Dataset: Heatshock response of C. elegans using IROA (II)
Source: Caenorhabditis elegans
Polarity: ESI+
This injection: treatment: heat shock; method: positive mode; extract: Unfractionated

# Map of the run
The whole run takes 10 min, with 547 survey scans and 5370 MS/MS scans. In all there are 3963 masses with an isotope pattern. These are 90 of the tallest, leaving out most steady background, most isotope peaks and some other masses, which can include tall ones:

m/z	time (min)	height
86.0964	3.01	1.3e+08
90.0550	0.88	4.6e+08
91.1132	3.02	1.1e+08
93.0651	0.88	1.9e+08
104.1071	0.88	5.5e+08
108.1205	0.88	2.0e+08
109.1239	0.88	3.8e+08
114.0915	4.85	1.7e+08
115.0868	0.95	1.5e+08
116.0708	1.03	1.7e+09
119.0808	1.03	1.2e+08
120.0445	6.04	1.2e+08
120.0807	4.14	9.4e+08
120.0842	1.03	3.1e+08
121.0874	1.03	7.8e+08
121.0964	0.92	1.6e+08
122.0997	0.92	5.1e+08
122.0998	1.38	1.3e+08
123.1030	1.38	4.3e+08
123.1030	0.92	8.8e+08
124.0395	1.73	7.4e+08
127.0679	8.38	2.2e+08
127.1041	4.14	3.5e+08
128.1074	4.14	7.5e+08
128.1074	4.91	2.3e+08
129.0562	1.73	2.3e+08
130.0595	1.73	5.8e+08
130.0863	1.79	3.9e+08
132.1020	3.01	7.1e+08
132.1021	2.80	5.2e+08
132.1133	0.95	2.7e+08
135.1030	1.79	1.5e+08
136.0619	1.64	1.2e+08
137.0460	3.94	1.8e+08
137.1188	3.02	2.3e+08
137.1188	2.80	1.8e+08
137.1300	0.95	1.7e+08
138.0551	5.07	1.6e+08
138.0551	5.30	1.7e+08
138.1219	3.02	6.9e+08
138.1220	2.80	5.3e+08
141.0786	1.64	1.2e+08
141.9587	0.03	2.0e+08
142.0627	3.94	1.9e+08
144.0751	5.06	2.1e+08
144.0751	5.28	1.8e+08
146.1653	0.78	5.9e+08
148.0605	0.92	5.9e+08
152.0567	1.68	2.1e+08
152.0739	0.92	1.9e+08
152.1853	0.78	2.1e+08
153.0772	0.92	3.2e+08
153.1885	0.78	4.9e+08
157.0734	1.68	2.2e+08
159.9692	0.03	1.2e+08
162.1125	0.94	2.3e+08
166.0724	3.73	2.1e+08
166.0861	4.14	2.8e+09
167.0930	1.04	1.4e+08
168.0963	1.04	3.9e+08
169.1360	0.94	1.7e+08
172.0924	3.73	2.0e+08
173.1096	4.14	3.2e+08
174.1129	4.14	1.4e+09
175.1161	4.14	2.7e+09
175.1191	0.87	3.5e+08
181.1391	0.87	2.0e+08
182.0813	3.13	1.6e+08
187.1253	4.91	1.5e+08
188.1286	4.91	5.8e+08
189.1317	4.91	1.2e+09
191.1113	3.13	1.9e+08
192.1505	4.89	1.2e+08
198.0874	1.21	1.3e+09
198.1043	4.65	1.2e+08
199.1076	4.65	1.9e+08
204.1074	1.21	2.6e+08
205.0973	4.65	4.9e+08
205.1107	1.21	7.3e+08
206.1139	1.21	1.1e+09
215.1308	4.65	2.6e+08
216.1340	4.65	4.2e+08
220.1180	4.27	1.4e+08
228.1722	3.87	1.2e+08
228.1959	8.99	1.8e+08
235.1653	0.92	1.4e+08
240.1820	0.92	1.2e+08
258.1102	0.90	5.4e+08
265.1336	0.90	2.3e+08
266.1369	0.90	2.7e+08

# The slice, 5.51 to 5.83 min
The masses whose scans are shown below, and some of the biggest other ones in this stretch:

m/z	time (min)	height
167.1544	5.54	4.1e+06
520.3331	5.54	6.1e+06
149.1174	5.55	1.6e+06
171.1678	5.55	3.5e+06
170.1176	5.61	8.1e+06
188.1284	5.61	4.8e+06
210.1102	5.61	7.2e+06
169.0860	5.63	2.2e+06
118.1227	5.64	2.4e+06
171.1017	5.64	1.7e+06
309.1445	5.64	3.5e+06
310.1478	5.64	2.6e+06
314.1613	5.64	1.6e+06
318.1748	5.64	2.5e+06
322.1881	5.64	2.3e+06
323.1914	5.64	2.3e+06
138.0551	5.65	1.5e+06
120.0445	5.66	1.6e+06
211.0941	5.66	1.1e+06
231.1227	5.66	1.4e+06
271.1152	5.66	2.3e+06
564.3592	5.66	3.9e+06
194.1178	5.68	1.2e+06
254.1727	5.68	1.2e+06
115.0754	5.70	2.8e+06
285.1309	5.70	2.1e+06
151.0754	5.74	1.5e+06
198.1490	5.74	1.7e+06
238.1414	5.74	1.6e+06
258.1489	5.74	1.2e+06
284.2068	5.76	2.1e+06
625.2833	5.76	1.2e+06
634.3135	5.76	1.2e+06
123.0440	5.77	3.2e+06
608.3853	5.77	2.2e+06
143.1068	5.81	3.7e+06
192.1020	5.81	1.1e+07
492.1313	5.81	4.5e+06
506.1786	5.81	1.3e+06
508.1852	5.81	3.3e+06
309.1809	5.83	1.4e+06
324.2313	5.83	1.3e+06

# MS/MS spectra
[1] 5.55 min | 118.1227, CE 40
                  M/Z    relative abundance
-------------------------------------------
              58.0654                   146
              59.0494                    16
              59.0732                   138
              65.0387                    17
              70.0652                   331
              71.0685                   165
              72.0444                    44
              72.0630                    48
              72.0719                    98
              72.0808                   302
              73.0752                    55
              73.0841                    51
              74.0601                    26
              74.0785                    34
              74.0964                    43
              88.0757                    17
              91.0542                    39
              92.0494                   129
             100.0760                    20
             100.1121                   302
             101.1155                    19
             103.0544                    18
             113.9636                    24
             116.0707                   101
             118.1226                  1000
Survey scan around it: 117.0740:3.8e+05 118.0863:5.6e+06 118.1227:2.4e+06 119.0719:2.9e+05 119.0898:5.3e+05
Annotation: Tentatively N,N-Diethylethanolamine, CCN(CC)CCO (C6H15NO, [M+H]+). The spectrum may be mixed.
Peak assignments: 118.1226 C6H16NO+ precursor; 100.1121 C6H14N+; 88.0757 C4H10NO+; 74.0964 C4H12N+; 74.0601 C3H8NO+; 72.0808 C4H10N+; 70.0652 C4H8N+; 59.0494 C3H7O+; 58.0654 C3H8N+
Possible structures for C6H15NO [M+H]+ (probability): N,N-Diethylethanolamine, CCN(CC)CCO (61%); not listed (39%)

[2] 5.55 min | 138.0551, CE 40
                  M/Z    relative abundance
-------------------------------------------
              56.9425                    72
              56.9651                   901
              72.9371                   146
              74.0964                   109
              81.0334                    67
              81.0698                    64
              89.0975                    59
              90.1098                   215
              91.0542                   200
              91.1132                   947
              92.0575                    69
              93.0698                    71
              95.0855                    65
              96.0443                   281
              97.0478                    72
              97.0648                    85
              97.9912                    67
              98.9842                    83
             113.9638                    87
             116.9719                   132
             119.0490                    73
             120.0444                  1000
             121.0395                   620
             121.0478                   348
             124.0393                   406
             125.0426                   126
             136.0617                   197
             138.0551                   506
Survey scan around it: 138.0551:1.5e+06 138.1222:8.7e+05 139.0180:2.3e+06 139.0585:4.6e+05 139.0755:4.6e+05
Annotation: Mass differences fit H2O to 120.0444, C2H2O to 96.0443. By mass alone: 124.0393 C6H6NO2+, 96.0443 C5H6NO+, 91.0542 C7H7+, 81.0334 C5H5O+. No formula scored well. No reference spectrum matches.

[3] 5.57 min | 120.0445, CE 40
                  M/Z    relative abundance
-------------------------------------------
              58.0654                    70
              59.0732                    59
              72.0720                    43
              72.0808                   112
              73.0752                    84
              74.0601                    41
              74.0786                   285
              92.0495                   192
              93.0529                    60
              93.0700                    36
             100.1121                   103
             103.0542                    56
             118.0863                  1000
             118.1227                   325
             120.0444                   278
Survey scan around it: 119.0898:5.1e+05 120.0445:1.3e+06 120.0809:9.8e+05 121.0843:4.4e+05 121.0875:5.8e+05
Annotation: By mass alone: 92.0495 C6H6N+, 58.0654 C3H8N+. No formula scored well. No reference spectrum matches. The spectrum may be mixed.

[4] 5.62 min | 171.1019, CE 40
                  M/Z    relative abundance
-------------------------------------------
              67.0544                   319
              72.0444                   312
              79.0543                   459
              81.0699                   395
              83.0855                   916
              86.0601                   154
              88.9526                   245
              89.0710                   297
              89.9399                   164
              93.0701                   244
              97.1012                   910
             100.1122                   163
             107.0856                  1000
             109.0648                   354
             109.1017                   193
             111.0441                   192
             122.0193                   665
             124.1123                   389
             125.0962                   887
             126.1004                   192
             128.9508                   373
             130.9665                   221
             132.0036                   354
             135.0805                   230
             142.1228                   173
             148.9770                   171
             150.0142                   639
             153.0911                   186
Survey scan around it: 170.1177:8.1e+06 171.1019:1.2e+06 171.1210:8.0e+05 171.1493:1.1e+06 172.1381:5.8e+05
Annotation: Composition C9H15O3+; not identified further.
Peak assignments: 153.0911 C9H13O2+; 135.0805 C9H11O+; 125.0962 C8H13O+; 111.0441 C6H7O2+; 109.1017 C8H13+; 109.0648 C7H9O+; 107.0856 C8H11+; 97.1012 C7H13+; 93.0701 C7H9+; 83.0855 C6H11+; 81.0699 C6H9+; 79.0543 C6H7+; 67.0544 C5H7+

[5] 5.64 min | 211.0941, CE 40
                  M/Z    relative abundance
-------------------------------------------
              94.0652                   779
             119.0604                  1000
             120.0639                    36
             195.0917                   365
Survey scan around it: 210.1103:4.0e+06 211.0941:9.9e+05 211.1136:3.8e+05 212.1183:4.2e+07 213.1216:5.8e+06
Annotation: By mass alone: 119.0604 C7H7N2+, 94.0652 C6H8N+. No formula scored well. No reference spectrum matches.

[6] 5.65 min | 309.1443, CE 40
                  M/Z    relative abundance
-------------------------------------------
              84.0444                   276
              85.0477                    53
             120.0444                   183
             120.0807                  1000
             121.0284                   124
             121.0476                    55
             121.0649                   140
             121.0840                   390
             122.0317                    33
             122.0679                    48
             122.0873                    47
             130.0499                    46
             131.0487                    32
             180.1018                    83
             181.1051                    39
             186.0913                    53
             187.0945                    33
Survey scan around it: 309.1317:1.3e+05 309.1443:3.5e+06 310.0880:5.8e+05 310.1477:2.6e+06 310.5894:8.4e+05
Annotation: By mass alone: 121.0649 C8H9O+, 120.0807 C8H10N+, 84.0444 C4H6NO+. No formula scored well. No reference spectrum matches.

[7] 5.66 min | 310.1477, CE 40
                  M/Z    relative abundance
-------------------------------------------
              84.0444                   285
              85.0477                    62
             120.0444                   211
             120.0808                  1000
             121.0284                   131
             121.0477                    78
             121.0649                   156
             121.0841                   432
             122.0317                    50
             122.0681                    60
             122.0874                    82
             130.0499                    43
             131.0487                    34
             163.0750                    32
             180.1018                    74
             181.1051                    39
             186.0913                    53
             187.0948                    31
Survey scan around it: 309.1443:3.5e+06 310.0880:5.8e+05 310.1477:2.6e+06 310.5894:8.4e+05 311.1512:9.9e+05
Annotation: Likely formula C15H20N2O5 ([M+H]+, ion C15H21N2O5+). Class: Carboxylic acids and derivatives. What was isolated is the M+1 isotope of that ion.

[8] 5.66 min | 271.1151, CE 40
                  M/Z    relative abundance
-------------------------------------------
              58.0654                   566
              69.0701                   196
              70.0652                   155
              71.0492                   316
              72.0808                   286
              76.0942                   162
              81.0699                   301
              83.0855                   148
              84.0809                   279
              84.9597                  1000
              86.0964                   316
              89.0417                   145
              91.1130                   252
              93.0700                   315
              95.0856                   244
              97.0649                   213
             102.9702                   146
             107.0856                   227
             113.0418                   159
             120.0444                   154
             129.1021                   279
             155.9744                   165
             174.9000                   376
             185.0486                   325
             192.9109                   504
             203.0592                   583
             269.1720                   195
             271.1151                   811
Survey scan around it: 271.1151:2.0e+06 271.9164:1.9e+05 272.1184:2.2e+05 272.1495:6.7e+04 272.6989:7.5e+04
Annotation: By mass alone: 129.1021 C6H13N2O+, 107.0856 C8H11+, 97.0649 C6H9O+, 95.0856 C7H11+, 93.0700 C7H9+, 86.0964 C5H12N+, 84.0809 C5H10N+, 83.0855 C6H11+, 81.0699 C6H9+, 72.0808 C4H10N+, 71.0492 C4H7O+, 70.0652 C4H8N+, 69.0701 C5H9+, 58.0654 C3H8N+. No formula scored well. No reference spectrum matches.

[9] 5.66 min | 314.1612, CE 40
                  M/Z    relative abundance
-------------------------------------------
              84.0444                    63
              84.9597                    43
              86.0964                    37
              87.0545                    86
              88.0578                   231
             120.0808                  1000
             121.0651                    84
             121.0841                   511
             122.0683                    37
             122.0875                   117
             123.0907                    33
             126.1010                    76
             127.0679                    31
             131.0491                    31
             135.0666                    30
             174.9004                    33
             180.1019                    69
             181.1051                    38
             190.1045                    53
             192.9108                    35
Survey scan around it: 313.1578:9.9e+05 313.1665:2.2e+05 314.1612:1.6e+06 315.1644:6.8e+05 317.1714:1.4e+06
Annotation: By mass alone: 121.0651 C8H9O+, 120.0808 C8H10N+, 84.0444 C4H6NO+. No formula scored well. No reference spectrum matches.

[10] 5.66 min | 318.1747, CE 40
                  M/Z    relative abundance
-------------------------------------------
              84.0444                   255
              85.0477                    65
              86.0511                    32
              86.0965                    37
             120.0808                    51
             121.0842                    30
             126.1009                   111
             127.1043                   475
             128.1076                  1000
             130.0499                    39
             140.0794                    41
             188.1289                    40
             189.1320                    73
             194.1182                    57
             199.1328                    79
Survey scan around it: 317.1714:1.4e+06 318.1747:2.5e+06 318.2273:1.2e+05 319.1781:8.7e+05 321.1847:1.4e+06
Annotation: By mass alone: 120.0808 C8H10N+, 84.0444 C4H6NO+. No formula scored well. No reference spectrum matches.

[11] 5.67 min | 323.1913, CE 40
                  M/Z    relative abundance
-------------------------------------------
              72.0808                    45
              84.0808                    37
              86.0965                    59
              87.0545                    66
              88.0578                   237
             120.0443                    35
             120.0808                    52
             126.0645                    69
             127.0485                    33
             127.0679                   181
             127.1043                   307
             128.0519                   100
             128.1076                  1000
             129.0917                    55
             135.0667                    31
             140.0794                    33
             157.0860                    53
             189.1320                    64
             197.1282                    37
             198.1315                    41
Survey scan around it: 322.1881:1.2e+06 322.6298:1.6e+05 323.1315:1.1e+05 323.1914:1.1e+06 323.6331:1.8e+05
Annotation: By mass alone: 120.0808 C8H10N+, 86.0965 C5H12N+. No formula scored well. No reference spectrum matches.

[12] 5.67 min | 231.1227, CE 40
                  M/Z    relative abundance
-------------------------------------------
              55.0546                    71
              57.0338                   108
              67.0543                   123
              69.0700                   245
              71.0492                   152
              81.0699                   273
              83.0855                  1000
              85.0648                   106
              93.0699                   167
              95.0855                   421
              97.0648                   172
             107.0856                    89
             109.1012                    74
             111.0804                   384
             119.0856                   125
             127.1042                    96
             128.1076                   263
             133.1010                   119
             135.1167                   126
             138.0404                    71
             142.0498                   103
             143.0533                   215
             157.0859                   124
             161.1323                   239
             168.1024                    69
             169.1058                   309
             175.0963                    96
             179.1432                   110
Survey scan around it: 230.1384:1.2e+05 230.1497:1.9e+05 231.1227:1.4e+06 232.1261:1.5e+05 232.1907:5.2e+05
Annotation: Best ion formula, uncertain: C11H19O5+.
Peak assignments: 175.0963 C8H15O4+; 157.0859 C8H13O3+; 135.1167 C10H15+; 133.1010 C10H13+; 119.0856 C9H11+; 111.0804 C7H11O+; 109.1012 C8H13+; 107.0856 C8H11+; 97.0648 C6H9O+; 95.0855 C7H11+; 93.0699 C7H9+; 85.0648 C5H9O+; 83.0855 C6H11+; 81.0699 C6H9+; 71.0492 C4H7O+; 69.0700 C5H9+; 67.0543 C5H7+; 57.0338 C3H5O+; 55.0546 C4H7+

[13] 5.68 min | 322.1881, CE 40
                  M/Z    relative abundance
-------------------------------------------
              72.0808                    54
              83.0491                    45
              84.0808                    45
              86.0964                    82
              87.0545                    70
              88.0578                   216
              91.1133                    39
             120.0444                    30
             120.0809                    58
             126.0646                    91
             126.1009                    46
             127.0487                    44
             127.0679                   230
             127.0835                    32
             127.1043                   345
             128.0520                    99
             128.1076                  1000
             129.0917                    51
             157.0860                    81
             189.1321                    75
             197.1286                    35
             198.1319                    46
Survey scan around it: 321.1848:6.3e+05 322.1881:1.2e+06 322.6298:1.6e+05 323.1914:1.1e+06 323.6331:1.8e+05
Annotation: By mass alone: 157.0860 C8H13O3+, 120.0809 C8H10N+, 86.0964 C5H12N+, 72.0808 C4H10N+. No formula scored well. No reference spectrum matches.

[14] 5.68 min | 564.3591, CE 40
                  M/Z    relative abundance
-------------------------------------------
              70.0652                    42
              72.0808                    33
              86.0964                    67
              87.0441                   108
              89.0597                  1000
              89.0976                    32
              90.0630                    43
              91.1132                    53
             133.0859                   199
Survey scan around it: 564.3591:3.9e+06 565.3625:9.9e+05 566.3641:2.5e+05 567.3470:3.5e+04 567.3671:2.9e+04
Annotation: [M+NH4]+ of C24H50O13, probably dodecaethylene glycol, OCCOCCOCCOCCOCCOCCOCCOCCOCCOCCOCCOCCO. Class: Organooxygen compounds.
Peak assignments: 133.0859 C6H13O3+; 89.0597 C4H9O2+; 87.0441 C4H7O2+
Possible structures for C24H50O13 [M+NH4]+ (probability): dodecaethylene glycol, OCCOCCOCCOCCOCCOCCOCCOCCOCCOCCOCCOCCO (73%); not listed (27%)

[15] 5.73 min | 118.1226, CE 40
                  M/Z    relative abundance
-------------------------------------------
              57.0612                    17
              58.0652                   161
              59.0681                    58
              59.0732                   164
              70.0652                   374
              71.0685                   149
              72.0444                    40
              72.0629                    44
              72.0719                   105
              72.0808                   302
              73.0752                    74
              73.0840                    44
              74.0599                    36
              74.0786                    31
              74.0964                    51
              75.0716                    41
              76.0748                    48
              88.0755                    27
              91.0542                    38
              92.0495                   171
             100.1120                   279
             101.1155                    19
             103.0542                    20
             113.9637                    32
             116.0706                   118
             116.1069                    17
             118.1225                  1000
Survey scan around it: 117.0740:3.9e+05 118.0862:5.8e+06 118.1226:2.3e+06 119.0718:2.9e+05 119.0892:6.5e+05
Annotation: Tentatively N,N-Diethylethanolamine, CCN(CC)CCO (C6H15NO, [M+H]+). The spectrum may be mixed.
Peak assignments: 118.1225 C6H16NO+ precursor; 100.1120 C6H14N+; 88.0755 C4H10NO+; 76.0748 C3H10NO+; 74.0964 C4H12N+; 74.0599 C3H8NO+; 72.0808 C4H10N+; 70.0652 C4H8N+; 58.0652 C3H8N+
Possible structures for C6H15NO [M+H]+ (probability): N,N-Diethylethanolamine, CCN(CC)CCO (61%); not listed (39%)

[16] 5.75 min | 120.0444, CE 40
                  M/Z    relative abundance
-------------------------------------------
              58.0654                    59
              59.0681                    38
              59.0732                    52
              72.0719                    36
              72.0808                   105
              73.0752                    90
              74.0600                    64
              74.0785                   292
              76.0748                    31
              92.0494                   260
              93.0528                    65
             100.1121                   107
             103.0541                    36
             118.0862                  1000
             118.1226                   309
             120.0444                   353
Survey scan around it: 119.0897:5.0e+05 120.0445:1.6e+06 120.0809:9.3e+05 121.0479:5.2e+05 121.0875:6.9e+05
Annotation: By mass alone: 92.0494 C6H6N+, 58.0654 C3H8N+. No formula scored well. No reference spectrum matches. The spectrum may be mixed.

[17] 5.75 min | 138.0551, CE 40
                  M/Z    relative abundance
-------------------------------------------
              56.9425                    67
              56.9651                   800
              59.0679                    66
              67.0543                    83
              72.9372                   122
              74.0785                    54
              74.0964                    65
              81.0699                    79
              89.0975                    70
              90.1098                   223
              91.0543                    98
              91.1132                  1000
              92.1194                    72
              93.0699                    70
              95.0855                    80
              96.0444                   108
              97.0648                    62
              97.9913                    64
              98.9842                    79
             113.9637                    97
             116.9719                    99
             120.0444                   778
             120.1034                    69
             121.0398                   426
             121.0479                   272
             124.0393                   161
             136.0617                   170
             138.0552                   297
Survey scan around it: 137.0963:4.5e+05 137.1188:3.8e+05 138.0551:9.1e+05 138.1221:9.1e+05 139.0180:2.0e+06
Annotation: Mass differences fit H2O to 120.0444. By mass alone: 124.0393 C6H6NO2+, 96.0444 C5H6NO+, 91.0543 C7H7+, 67.0543 C5H7+. No formula scored well. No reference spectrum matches. The spectrum may be mixed.

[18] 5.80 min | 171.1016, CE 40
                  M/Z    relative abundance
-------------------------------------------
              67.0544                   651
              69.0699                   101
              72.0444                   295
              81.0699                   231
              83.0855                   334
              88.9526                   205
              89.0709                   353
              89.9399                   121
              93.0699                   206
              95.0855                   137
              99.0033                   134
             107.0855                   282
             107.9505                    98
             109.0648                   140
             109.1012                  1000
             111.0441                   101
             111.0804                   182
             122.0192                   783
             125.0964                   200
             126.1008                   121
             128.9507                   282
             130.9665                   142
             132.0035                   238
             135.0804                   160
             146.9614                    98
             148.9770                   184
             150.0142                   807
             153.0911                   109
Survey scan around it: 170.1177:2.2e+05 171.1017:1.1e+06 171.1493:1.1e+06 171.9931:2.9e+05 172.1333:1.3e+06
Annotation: Likely formula C9H14O3 ([M+H]+, ion C9H15O3+).
Peak assignments: 153.0911 C9H13O2+; 135.0804 C9H11O+; 125.0964 C8H13O+; 111.0804 C7H11O+; 111.0441 C6H7O2+; 109.1012 C8H13+; 109.0648 C7H9O+; 107.0855 C8H11+; 95.0855 C7H11+; 93.0699 C7H9+; 83.0855 C6H11+; 81.0699 C6H9+; 69.0699 C5H9+; 67.0544 C5H7+

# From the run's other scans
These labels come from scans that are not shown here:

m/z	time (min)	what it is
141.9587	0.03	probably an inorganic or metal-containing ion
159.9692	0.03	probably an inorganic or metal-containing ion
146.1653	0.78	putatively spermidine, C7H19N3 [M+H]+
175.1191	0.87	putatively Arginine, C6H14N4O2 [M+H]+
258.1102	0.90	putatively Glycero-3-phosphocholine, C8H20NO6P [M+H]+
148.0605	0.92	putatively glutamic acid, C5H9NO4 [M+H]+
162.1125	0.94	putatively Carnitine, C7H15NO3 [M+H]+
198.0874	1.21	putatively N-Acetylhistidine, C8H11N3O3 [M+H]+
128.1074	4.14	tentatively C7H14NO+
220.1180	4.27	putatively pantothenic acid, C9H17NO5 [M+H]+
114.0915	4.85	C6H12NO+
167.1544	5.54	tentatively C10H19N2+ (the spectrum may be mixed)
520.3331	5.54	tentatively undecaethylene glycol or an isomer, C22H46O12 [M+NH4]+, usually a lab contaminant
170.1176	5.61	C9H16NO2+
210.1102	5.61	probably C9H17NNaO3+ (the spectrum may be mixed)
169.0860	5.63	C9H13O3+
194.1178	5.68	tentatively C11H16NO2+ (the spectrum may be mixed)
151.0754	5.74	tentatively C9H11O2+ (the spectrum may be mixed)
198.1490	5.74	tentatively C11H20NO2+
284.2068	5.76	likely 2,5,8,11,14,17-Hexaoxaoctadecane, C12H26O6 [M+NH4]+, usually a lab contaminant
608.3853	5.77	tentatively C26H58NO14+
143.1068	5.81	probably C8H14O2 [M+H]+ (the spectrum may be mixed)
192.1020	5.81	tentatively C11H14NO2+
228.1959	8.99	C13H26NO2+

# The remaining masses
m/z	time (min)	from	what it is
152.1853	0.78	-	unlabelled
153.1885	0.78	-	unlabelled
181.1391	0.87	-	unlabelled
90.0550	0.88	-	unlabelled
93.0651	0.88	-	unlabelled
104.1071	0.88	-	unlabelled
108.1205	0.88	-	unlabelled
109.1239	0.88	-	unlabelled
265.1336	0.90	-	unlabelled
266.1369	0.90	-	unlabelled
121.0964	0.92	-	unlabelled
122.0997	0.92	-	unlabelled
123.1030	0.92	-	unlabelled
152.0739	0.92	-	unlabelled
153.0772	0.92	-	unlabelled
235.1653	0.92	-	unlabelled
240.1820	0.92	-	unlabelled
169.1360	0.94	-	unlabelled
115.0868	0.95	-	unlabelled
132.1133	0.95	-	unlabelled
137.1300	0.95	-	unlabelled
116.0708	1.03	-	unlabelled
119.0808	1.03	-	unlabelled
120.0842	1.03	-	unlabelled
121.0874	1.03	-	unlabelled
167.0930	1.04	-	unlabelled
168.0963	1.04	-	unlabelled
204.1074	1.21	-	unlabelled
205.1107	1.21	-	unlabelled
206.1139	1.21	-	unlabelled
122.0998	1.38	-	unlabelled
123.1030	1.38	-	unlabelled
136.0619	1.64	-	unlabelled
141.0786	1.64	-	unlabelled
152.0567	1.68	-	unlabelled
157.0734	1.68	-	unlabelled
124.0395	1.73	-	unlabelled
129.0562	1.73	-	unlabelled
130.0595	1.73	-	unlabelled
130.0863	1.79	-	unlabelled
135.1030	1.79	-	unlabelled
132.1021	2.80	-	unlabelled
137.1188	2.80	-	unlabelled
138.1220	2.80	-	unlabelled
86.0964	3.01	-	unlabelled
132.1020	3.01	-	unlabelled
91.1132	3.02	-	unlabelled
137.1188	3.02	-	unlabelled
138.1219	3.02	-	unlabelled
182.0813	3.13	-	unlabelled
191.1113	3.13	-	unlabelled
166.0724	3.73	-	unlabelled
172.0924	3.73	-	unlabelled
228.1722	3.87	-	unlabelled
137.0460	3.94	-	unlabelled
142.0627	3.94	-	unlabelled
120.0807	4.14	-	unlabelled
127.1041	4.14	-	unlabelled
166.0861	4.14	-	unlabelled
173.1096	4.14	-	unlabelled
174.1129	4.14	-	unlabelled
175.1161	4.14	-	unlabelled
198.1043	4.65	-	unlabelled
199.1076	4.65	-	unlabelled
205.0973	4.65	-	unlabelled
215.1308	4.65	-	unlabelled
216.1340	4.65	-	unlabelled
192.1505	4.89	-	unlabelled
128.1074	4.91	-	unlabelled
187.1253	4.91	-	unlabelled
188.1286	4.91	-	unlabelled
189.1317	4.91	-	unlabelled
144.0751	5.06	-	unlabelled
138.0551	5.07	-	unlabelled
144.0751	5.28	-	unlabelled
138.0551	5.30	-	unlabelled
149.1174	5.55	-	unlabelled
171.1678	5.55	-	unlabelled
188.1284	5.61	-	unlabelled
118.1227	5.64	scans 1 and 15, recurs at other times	tentatively N,N-Diethylethanolamine, C6H15NO [M+H]+ (the spectrum may be mixed), usually a lab contaminant (perhaps background, or a peak's tail)
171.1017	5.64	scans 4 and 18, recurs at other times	probably C9H14O3 [M+H]+ (perhaps background, or a peak's tail)
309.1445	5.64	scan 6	unlabelled
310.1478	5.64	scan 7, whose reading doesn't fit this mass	unlabelled
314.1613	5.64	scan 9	unlabelled
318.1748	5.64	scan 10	unlabelled
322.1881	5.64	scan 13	unlabelled
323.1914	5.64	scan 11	unlabelled
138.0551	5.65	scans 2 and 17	unlabelled
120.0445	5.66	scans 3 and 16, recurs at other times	unlabelled (perhaps background, or a peak's tail)
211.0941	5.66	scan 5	unlabelled
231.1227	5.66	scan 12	tentatively C11H19O5+
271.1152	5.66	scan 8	unlabelled
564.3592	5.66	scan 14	likely dodecaethylene glycol, C24H50O13 [M+NH4]+, usually a lab contaminant
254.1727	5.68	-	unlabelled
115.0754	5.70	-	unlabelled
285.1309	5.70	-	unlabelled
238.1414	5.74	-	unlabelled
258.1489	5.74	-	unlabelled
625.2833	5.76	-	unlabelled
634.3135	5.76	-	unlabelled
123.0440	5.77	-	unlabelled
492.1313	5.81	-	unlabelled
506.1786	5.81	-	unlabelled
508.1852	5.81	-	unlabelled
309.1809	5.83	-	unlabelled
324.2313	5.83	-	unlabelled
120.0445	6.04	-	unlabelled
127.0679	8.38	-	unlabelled